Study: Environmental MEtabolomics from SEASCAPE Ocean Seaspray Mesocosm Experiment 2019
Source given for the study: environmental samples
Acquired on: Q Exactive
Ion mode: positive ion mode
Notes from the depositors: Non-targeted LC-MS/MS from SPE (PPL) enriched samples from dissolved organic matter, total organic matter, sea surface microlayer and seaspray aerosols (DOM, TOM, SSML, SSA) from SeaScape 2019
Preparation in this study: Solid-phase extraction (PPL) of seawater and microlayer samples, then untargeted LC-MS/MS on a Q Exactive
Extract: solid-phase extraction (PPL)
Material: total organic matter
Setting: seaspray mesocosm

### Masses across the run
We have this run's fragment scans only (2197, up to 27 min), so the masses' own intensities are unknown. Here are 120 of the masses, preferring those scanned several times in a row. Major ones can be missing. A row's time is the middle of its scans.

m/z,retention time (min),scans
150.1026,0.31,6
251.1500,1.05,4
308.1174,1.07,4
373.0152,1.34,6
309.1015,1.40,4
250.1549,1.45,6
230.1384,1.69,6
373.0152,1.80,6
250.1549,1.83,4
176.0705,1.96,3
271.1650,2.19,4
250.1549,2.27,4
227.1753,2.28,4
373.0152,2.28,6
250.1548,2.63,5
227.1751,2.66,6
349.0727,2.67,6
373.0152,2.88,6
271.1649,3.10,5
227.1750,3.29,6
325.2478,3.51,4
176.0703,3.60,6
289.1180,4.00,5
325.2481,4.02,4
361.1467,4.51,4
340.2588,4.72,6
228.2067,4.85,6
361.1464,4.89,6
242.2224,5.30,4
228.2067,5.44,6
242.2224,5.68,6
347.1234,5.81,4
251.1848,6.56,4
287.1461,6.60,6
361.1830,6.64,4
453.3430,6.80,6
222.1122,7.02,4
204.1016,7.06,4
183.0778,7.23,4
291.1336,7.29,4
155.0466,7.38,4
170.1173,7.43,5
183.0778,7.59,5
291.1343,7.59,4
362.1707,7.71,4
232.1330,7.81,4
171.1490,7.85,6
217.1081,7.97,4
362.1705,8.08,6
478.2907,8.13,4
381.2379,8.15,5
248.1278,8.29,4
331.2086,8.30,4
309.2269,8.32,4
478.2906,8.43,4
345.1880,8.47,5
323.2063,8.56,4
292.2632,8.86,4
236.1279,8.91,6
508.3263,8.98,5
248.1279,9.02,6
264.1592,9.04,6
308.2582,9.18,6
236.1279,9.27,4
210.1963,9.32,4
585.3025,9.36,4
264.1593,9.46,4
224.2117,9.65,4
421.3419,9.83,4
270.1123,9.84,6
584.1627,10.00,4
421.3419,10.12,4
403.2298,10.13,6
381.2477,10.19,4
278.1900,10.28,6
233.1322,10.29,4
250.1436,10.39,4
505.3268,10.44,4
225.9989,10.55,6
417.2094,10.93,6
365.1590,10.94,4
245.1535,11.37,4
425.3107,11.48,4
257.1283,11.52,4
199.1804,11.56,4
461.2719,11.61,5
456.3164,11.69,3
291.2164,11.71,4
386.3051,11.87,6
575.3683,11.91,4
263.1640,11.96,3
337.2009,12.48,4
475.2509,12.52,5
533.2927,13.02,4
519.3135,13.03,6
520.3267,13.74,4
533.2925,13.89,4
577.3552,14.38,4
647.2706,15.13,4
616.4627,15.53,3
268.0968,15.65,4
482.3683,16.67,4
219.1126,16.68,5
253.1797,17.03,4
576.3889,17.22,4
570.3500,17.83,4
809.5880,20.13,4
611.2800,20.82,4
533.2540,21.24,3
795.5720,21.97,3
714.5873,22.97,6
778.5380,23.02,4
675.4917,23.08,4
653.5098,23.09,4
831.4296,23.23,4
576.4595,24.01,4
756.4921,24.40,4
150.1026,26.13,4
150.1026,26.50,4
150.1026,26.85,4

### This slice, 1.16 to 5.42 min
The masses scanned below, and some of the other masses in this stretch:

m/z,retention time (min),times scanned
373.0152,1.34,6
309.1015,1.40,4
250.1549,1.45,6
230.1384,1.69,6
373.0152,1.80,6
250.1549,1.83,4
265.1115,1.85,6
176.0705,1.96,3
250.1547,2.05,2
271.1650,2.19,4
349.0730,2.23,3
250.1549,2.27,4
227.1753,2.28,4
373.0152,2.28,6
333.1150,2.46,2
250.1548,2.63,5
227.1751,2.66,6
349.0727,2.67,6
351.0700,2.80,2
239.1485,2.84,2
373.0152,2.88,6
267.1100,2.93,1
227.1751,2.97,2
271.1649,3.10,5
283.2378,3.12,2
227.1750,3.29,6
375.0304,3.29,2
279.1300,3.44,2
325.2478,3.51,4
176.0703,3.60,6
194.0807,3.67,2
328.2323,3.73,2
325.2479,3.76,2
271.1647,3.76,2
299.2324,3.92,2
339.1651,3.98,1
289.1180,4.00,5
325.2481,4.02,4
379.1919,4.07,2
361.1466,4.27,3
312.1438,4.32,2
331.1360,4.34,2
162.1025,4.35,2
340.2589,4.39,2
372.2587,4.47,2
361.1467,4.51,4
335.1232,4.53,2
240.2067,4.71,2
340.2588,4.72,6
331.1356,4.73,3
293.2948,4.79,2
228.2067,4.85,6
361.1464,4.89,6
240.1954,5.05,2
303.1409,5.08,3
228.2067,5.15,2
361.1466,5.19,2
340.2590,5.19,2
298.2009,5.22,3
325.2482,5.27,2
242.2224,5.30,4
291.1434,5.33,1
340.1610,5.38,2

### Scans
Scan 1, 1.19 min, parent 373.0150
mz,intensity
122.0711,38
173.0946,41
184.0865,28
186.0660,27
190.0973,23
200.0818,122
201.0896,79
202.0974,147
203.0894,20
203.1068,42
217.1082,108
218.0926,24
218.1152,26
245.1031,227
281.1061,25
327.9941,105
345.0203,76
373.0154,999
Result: Neutral losses: CO to 345.0203, CH3NO to 327.9941. Ranked ion formulas (unconfirmed): C10H16BrClN6NaO+, score 0.75. The first would be C10H16BrClN6O as [M+Na]+. If C10H16BrClN6NaO+: assigned ions: 345.0203 C9H16BrClN6Na+, 327.9941 C9H13BrClN5Na+, 203.0894 C8H12N4NaO+, 201.0896 C8H14ClN4+, 122.0711 C6H8N3+. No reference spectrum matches.

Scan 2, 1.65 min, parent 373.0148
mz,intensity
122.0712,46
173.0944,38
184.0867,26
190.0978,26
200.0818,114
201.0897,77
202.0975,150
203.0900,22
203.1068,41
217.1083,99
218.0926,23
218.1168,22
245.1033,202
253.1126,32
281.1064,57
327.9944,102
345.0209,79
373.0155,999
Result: Neutral losses: CO to 345.0209, CH3NO to 327.9944. Low-mass fragments fit 122.0712 C6H8N3+. No formula scored well. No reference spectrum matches.

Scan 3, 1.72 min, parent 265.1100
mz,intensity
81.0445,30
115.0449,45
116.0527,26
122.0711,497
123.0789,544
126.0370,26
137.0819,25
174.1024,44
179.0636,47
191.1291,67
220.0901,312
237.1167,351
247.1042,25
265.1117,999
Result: Low-mass fragments fit 174.1024 C10H12N3+, 122.0711 C6H8N3+, 81.0445 C4H5N2+. No formula scored well. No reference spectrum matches.

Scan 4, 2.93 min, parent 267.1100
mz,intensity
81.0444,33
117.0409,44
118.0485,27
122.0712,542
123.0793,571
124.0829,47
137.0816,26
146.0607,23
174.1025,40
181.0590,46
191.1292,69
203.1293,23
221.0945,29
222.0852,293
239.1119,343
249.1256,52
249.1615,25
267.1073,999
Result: Low-mass fragments fit 174.1025 C10H12N3+, 122.0712 C6H8N3+, 81.0444 C4H5N2+. No formula scored well. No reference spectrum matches.

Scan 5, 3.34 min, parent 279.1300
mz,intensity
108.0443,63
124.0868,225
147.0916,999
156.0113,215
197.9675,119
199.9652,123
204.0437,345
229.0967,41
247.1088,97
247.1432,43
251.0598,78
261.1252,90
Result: Low-mass fragments fit 108.0443 C6H6NO+. No formula scored well. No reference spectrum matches.

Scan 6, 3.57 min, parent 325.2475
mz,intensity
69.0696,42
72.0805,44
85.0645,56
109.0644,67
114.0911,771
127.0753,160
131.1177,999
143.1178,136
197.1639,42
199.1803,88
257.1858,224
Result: Likely formula C18H32N2O3 ([M+H]+, ion C18H33N2O3+). Estimated probability 0.85.
Peaks: 69.0696 C5H9+; 72.0805 C4H10N+; 85.0645 C5H9O+; 109.0644 C7H9O+; 114.0911 C6H12NO+; 127.0753 C7H11O2+ (C11H22N2O lost); 131.1177 C6H15N2O+ (C12H18O2 lost); 143.1178 C7H15N2O+ (C11H18O2 lost); 197.1639 C11H21N2O+ (C7H12O2 lost); 199.1803 C11H23N2O+ (C7H10O2 lost); 257.1858 C13H25N2O3+ (C5H8 lost)

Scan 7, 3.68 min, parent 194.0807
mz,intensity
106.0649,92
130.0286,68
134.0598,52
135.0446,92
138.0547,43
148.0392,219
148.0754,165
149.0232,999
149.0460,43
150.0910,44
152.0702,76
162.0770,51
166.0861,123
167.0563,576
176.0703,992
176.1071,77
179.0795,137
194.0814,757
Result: Likely formula C10H11NO3 ([M+H]+, ion C10H12NO3+). Estimated probability 0.86.
Peaks: 106.0649 C7H8N+ (C3H4O3 lost); 134.0598 C8H8NO+ (C2H4O2 lost); 135.0446 C8H7O2+ (C2H5NO lost); 138.0547 C7H8NO2+ (C3H4O lost); 148.0392 C8H6NO2+ (C2H6O lost); 148.0754 C9H10NO+ (CH2O2 lost); 149.0232 C8H5O3+ (C2H7N lost); 150.0910 C9H12NO+ (CO2 lost); 152.0702 C8H10NO2+ (C2H2O lost); 166.0861 C9H12NO2+ (CO lost); 176.0703 C10H10NO2+ (H2O lost); 194.0814 C10H12NO3+ (precursor)

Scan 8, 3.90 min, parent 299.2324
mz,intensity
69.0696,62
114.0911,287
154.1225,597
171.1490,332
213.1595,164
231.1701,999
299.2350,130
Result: Likely formula C16H30N2O3 ([M+H]+, ion C16H31N2O3+). Estimated probability 0.73.
Peaks: 69.0696 C5H9+; 114.0911 C6H12NO+ (C10H19NO2 lost); 154.1225 C9H16NO+ (C7H15NO2 lost); 171.1490 C9H19N2O+ (C7H12O2 lost); 213.1595 C11H21N2O2+ (C5H10O lost); 231.1701 C11H23N2O3+ (C5H8 lost); 299.2350 C16H31N2O3+ (precursor)

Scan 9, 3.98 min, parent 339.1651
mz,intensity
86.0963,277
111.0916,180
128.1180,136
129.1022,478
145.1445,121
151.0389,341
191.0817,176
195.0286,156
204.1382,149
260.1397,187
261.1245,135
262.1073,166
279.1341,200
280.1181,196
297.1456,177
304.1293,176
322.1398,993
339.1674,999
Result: Best ion formula, uncertain: C15H23N4O5+. Estimated probability 0.63.
Peaks: 86.0963 C5H12N+; 111.0916 C6H11N2+; 128.1180 C6H14N3+; 129.1022 C6H13N2O+; 145.1445 C6H17N4+ (C9H6O5 lost); 151.0389 C8H7O3+ (C7H16N4O2 lost); 191.0817 C10H11N2O2+ (C5H12N2O3 lost); 195.0286 C9H7O5+ (C6H16N4 lost); 204.1382 C13H18NO+ (C2H5N3O4 lost); 260.1397 C14H18N3O2+ (CH5NO3 lost); 262.1073 C14H16NO4+ (CH7N3O lost); 279.1341 C14H19N2O4+ (CH4N2O lost); 280.1181 C14H18NO5+ (CH5N3 lost); 304.1293 C15H18N3O4+ (H2O + NH3 lost); 322.1398 C15H20N3O5+ (NH3 lost); 339.1674 C15H23N4O5+ (precursor)

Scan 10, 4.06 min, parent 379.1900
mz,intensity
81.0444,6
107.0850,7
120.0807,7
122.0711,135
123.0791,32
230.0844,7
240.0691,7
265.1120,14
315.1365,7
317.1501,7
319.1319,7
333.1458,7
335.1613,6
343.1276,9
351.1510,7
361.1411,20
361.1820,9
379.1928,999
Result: Low-mass fragments fit 122.0711 C6H8N3+, 120.0807 C8H10N+. No formula scored well. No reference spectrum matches.

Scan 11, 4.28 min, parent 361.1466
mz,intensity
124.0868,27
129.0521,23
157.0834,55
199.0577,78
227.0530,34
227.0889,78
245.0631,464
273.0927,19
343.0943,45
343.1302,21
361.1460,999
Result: Likely formula C14H26O9 ([M+Na]+, ion C14H26NaO9+). Estimated probability 0.87.
Peaks: 129.0521 C4H10NaO3+; 157.0834 C6H14NaO3+; 199.0577 C7H12NaO5+ (C7H14O4 lost); 227.0530 C8H12NaO6+ (C6H14O3 lost); 227.0889 C9H16NaO5+ (C5H10O4 lost); 245.0631 C8H14NaO7+ (C6H12O2 lost); 361.1460 C14H26NaO9+ (precursor)

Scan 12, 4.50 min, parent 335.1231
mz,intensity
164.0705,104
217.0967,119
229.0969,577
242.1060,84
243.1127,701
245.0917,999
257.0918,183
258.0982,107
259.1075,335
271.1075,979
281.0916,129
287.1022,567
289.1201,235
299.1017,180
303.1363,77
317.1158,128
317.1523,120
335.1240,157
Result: Likely formula C16H18N2O6 ([M+H]+, ion C16H19N2O6+). Estimated probability 0.83.
Peaks: 164.0705 C9H10NO2+ (C7H9NO4 lost); 217.0967 C12H13N2O2+ (C4H6O4 lost); 229.0969 C13H13N2O2+ (C3H6O4 lost); 243.1127 C14H15N2O2+ (C2H4O4 lost); 245.0917 C13H13N2O3+ (C3H6O3 lost); 257.0918 C14H13N2O3+ (C2H6O3 lost); 259.1075 C14H15N2O3+ (C2H4O3 lost); 271.1075 C15H15N2O3+ (CH2O2 + H2O lost); 281.0916 C16H13N2O3+ (3 H2O lost); 287.1022 C15H15N2O4+ (CH4O2 lost); 299.1017 C16H15N2O4+ (2 H2O lost); 335.1240 C16H19N2O6+ (precursor)

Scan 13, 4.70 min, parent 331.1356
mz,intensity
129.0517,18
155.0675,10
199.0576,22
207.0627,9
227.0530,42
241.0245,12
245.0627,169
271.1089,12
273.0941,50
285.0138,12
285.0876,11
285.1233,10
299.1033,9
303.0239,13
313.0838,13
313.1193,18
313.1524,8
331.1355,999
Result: Likely formula C13H24O8 ([M+Na]+, ion C13H24NaO8+). Estimated probability 0.89.
Peaks: 129.0517 C4H10NaO3+; 155.0675 C6H12NaO3+ (C7H12O5 lost); 199.0576 C7H12NaO5+ (C6H12O3 lost); 227.0530 C8H12NaO6+ (C5H12O2 lost); 245.0627 C8H14NaO7+ (C5H10O lost); 273.0941 C10H18NaO7+ (C3H6O lost); 331.1355 C13H24NaO8+ (precursor)

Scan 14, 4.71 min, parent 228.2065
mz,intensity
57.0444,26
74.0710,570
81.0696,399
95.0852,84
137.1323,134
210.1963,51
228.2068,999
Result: Likely formula C12H25N3O ([M+H]+, ion C12H26N3O+). Estimated probability 0.89.
Peaks: 57.0444 C2H5N2+ (C10H21NO lost); 81.0696 C6H9+ (C6H17N3O lost); 95.0852 C7H11+ (C5H15N3O lost); 137.1323 C10H17+ (C2H9N3O lost); 210.1963 C12H24N3+ (H2O lost); 228.2068 C12H26N3O+ (precursor)

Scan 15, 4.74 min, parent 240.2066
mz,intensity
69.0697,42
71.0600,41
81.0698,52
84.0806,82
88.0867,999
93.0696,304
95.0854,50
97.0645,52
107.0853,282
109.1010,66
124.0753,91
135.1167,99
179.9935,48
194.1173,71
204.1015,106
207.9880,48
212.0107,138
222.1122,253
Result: Low-mass fragments fit 135.1167 C10H15+, 124.0753 C7H10NO+, 109.1010 C8H13+, 107.0853 C8H11+, 97.0645 C6H9O+, 95.0854 C7H11+, 93.0696 C7H9+, 88.0867 C3H10N3+, 84.0806 C5H10N+, 81.0698 C6H9+. Ranked ion formulas (unconfirmed): C13H26N3O+, score 0.21. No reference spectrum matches.

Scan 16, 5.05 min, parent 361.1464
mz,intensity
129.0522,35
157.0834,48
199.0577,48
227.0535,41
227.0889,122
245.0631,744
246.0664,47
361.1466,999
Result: Likely formula C14H26O9 ([M+Na]+, ion C14H26NaO9+). Estimated probability 0.88.
Peaks: 129.0522 C4H10NaO3+; 157.0834 C6H14NaO3+; 199.0577 C7H12NaO5+ (C7H14O4 lost); 227.0889 C9H16NaO5+ (C5H10O4 lost); 245.0631 C8H14NaO7+ (C6H12O2 lost); 361.1466 C14H26NaO9+ (precursor)

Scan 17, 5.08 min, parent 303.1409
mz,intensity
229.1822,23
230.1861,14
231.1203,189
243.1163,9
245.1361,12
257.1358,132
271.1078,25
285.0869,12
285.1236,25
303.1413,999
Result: Neutral losses: CH2O2 to 257.1358. Ranked ion formulas (unconfirmed): C18H23O2S+, score 0.46; C12H24NaO7+, score 0.11. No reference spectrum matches.

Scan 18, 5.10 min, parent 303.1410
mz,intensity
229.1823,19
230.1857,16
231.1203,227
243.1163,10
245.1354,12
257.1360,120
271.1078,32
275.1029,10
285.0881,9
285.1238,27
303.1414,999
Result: Neutral losses: CH2O2 to 257.1360. Ranked ion formulas (unconfirmed): C18H23O2S+, score 0.39. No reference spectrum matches.

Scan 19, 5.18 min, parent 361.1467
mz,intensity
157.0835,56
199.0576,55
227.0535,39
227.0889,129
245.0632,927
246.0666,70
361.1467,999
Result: Likely formula C14H26O9 ([M+Na]+, ion C14H26NaO9+). Estimated probability 0.87.
Peaks: 157.0835 C6H14NaO3+; 199.0576 C7H12NaO5+ (C7H14O4 lost); 227.0889 C9H16NaO5+ (C5H10O4 lost); 245.0632 C8H14NaO7+ (C6H12O2 lost); 361.1467 C14H26NaO9+ (precursor)

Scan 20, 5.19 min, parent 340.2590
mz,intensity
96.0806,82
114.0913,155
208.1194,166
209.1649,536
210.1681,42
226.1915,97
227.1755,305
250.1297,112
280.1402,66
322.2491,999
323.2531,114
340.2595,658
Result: [M+H]+ of C18H33N3O3, probably O=C1CCCCCNC(=O)CCCCCNC(=O)CCCCCN1. Estimated probability 0.74. Likely class: Lactams.
Peaks: 96.0806 C6H10N+; 114.0913 C6H12NO+; 209.1649 C12H21N2O+ (C6H13NO2 lost); 226.1915 C12H24N3O+ (C6H10O2 lost); 227.1755 C12H23N2O2+ (C6H11NO lost); 322.2491 C18H32N3O2+ (H2O lost); 340.2595 C18H34N3O3+ (precursor)
Possible structures for C18H33N3O3 [M+H]+ (probability): O=C1CCCCCNC(=O)CCCCCNC(=O)CCCCCN1 74%; something else 26%

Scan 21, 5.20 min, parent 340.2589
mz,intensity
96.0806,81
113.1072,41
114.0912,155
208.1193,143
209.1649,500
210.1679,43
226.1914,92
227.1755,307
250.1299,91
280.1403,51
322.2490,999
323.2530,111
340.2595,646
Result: [M+H]+ of C18H33N3O3, probably O=C1CCCCCNC(=O)CCCCCNC(=O)CCCCCN1. Estimated probability 0.74. Likely class: Lactams.
Peaks: 96.0806 C6H10N+; 113.1072 C6H13N2+; 114.0912 C6H12NO+; 209.1649 C12H21N2O+ (C6H13NO2 lost); 226.1914 C12H24N3O+ (C6H10O2 lost); 227.1755 C12H23N2O2+ (C6H11NO lost); 322.2490 C18H32N3O2+ (H2O lost); 340.2595 C18H34N3O3+ (precursor)
Possible structures for C18H33N3O3 [M+H]+ (probability): O=C1CCCCCNC(=O)CCCCCNC(=O)CCCCCN1 74%; something else 26%

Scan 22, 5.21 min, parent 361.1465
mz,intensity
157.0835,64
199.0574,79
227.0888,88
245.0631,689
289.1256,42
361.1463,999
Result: Likely formula C14H26O9 ([M+Na]+, ion C14H26NaO9+). Estimated probability 0.87.
Peaks: 157.0835 C6H14NaO3+; 199.0574 C7H12NaO5+ (C7H14O4 lost); 227.0888 C9H16NaO5+ (C5H10O4 lost); 245.0631 C8H14NaO7+ (C6H12O2 lost); 289.1256 C11H22NaO7+ (C3H4O2 lost); 361.1463 C14H26NaO9+ (precursor)

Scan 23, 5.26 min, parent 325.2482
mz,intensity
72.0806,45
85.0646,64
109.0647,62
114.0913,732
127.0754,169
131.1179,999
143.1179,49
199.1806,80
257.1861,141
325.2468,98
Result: Likely formula C18H32N2O3 ([M+H]+, ion C18H33N2O3+). Estimated probability 0.85.
Peaks: 72.0806 C4H10N+; 85.0646 C5H9O+; 109.0647 C7H9O+; 114.0913 C6H12NO+; 127.0754 C7H11O2+ (C11H22N2O lost); 131.1179 C6H15N2O+ (C12H18O2 lost); 143.1179 C7H15N2O+ (C11H18O2 lost); 199.1806 C11H23N2O+ (C7H10O2 lost); 257.1861 C13H25N2O3+ (C5H8 lost); 325.2468 C18H33N2O3+ (precursor)

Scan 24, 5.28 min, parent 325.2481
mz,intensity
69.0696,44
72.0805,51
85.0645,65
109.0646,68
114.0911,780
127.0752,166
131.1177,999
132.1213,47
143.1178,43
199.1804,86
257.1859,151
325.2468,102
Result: Likely formula C18H32N2O3 ([M+H]+, ion C18H33N2O3+). Estimated probability 0.85.
Peaks: 69.0696 C5H9+; 72.0805 C4H10N+; 85.0645 C5H9O+; 109.0646 C7H9O+; 114.0911 C6H12NO+; 127.0752 C7H11O2+ (C11H22N2O lost); 131.1177 C6H15N2O+ (C12H18O2 lost); 143.1178 C7H15N2O+ (C11H18O2 lost); 199.1804 C11H23N2O+ (C7H10O2 lost); 257.1859 C13H25N2O3+ (C5H8 lost); 325.2468 C18H33N2O3+ (precursor)

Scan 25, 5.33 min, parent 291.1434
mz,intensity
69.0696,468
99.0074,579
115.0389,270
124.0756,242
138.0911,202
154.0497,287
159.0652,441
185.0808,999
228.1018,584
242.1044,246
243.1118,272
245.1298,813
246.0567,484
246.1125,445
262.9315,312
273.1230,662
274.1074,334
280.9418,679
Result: Ion formula C13H23O7+; adduct and structure open. A better scan would help confirm this.

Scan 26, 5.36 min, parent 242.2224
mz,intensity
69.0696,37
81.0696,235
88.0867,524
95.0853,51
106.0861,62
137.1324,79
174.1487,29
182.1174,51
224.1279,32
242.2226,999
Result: Best ion formula, uncertain: C13H28N3O+. Estimated probability 0.78.
Peaks: 69.0696 C5H9+ (C8H19N3O lost); 81.0696 C6H9+ (C7H19N3O lost); 88.0867 C3H10N3+ (C10H18O lost); 95.0853 C7H11+ (C6H17N3O lost); 137.1324 C10H17+ (C3H11N3O lost); 242.2226 C13H28N3O+ (precursor)

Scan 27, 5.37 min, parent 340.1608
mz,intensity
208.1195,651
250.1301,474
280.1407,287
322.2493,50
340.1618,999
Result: Neutral losses: C2H4O2 to 280.1407, C5H8O4 to 208.1195. No formula scored well. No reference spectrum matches.

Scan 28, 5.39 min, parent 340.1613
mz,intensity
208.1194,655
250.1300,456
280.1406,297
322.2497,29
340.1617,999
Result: Neutral losses: C2H4O2 to 280.1406, C5H8O4 to 208.1194. No formula scored well. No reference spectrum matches.

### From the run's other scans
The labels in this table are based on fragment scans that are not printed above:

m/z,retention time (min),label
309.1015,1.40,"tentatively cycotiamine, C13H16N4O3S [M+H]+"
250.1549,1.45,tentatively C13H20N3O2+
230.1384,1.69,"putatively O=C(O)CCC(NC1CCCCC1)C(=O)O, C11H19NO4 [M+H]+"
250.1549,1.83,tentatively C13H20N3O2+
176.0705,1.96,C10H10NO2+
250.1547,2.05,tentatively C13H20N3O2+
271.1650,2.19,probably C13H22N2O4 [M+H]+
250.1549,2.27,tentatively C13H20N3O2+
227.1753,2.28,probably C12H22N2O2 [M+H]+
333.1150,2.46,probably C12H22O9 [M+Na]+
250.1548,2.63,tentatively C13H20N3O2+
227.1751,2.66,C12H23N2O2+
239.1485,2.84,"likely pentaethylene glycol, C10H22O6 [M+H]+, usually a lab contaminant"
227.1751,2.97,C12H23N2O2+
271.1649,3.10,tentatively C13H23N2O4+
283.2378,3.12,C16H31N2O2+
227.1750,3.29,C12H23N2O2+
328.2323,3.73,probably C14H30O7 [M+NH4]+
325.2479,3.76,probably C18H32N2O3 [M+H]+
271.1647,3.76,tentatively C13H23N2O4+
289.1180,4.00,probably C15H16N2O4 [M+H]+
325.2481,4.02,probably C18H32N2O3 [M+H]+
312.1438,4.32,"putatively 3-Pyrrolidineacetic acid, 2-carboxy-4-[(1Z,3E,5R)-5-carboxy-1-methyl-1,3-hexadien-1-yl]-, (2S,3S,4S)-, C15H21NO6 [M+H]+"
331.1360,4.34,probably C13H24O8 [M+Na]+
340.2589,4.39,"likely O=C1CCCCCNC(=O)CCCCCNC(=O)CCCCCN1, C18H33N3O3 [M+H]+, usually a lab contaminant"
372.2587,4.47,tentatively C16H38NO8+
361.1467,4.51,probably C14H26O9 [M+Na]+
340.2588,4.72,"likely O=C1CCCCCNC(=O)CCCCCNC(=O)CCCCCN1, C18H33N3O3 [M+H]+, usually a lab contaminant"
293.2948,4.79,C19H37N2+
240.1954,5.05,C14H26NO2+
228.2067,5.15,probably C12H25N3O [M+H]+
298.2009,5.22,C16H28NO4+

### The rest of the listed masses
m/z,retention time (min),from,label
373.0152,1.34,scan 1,unassigned
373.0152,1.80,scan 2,unassigned
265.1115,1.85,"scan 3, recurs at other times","unassigned (perhaps background, or a peak's tail)"
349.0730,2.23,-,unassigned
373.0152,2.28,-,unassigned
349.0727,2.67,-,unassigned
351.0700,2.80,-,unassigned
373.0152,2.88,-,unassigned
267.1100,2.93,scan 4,unassigned
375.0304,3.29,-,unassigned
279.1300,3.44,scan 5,unassigned
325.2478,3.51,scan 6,probably C18H32N2O3 [M+H]+
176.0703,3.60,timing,probably [M+H-H2O]+ of the molecule that gives 194.0807 (C10H11NO3)
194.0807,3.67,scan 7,probably C10H11NO3 [M+H]+
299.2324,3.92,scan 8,probably C16H30N2O3 [M+H]+
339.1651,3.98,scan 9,tentatively C15H23N4O5+
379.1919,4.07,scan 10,unassigned
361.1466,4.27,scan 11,probably C14H26O9 [M+Na]+
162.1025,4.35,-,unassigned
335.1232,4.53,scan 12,probably C16H18N2O6 [M+H]+
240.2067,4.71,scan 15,unassigned
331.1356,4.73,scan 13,probably C13H24O8 [M+Na]+
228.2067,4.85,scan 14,probably C12H25N3O [M+H]+
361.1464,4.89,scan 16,probably C14H26O9 [M+Na]+
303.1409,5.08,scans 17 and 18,unassigned
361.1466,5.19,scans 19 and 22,probably C14H26O9 [M+Na]+
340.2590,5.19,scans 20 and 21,"likely O=C1CCCCCNC(=O)CCCCCNC(=O)CCCCCN1, C18H33N3O3 [M+H]+, usually a lab contaminant"
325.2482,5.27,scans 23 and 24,probably C18H32N2O3 [M+H]+
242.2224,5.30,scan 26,tentatively C13H28N3O+
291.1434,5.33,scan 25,probably C13H23O7+
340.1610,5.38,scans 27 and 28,unassigned

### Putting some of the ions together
- At 3.67 min, 2 masses probably come from one molecule, C10H11NO3: 194.0807 [M+H]+ and 176.0703 [M+H-H2O]+.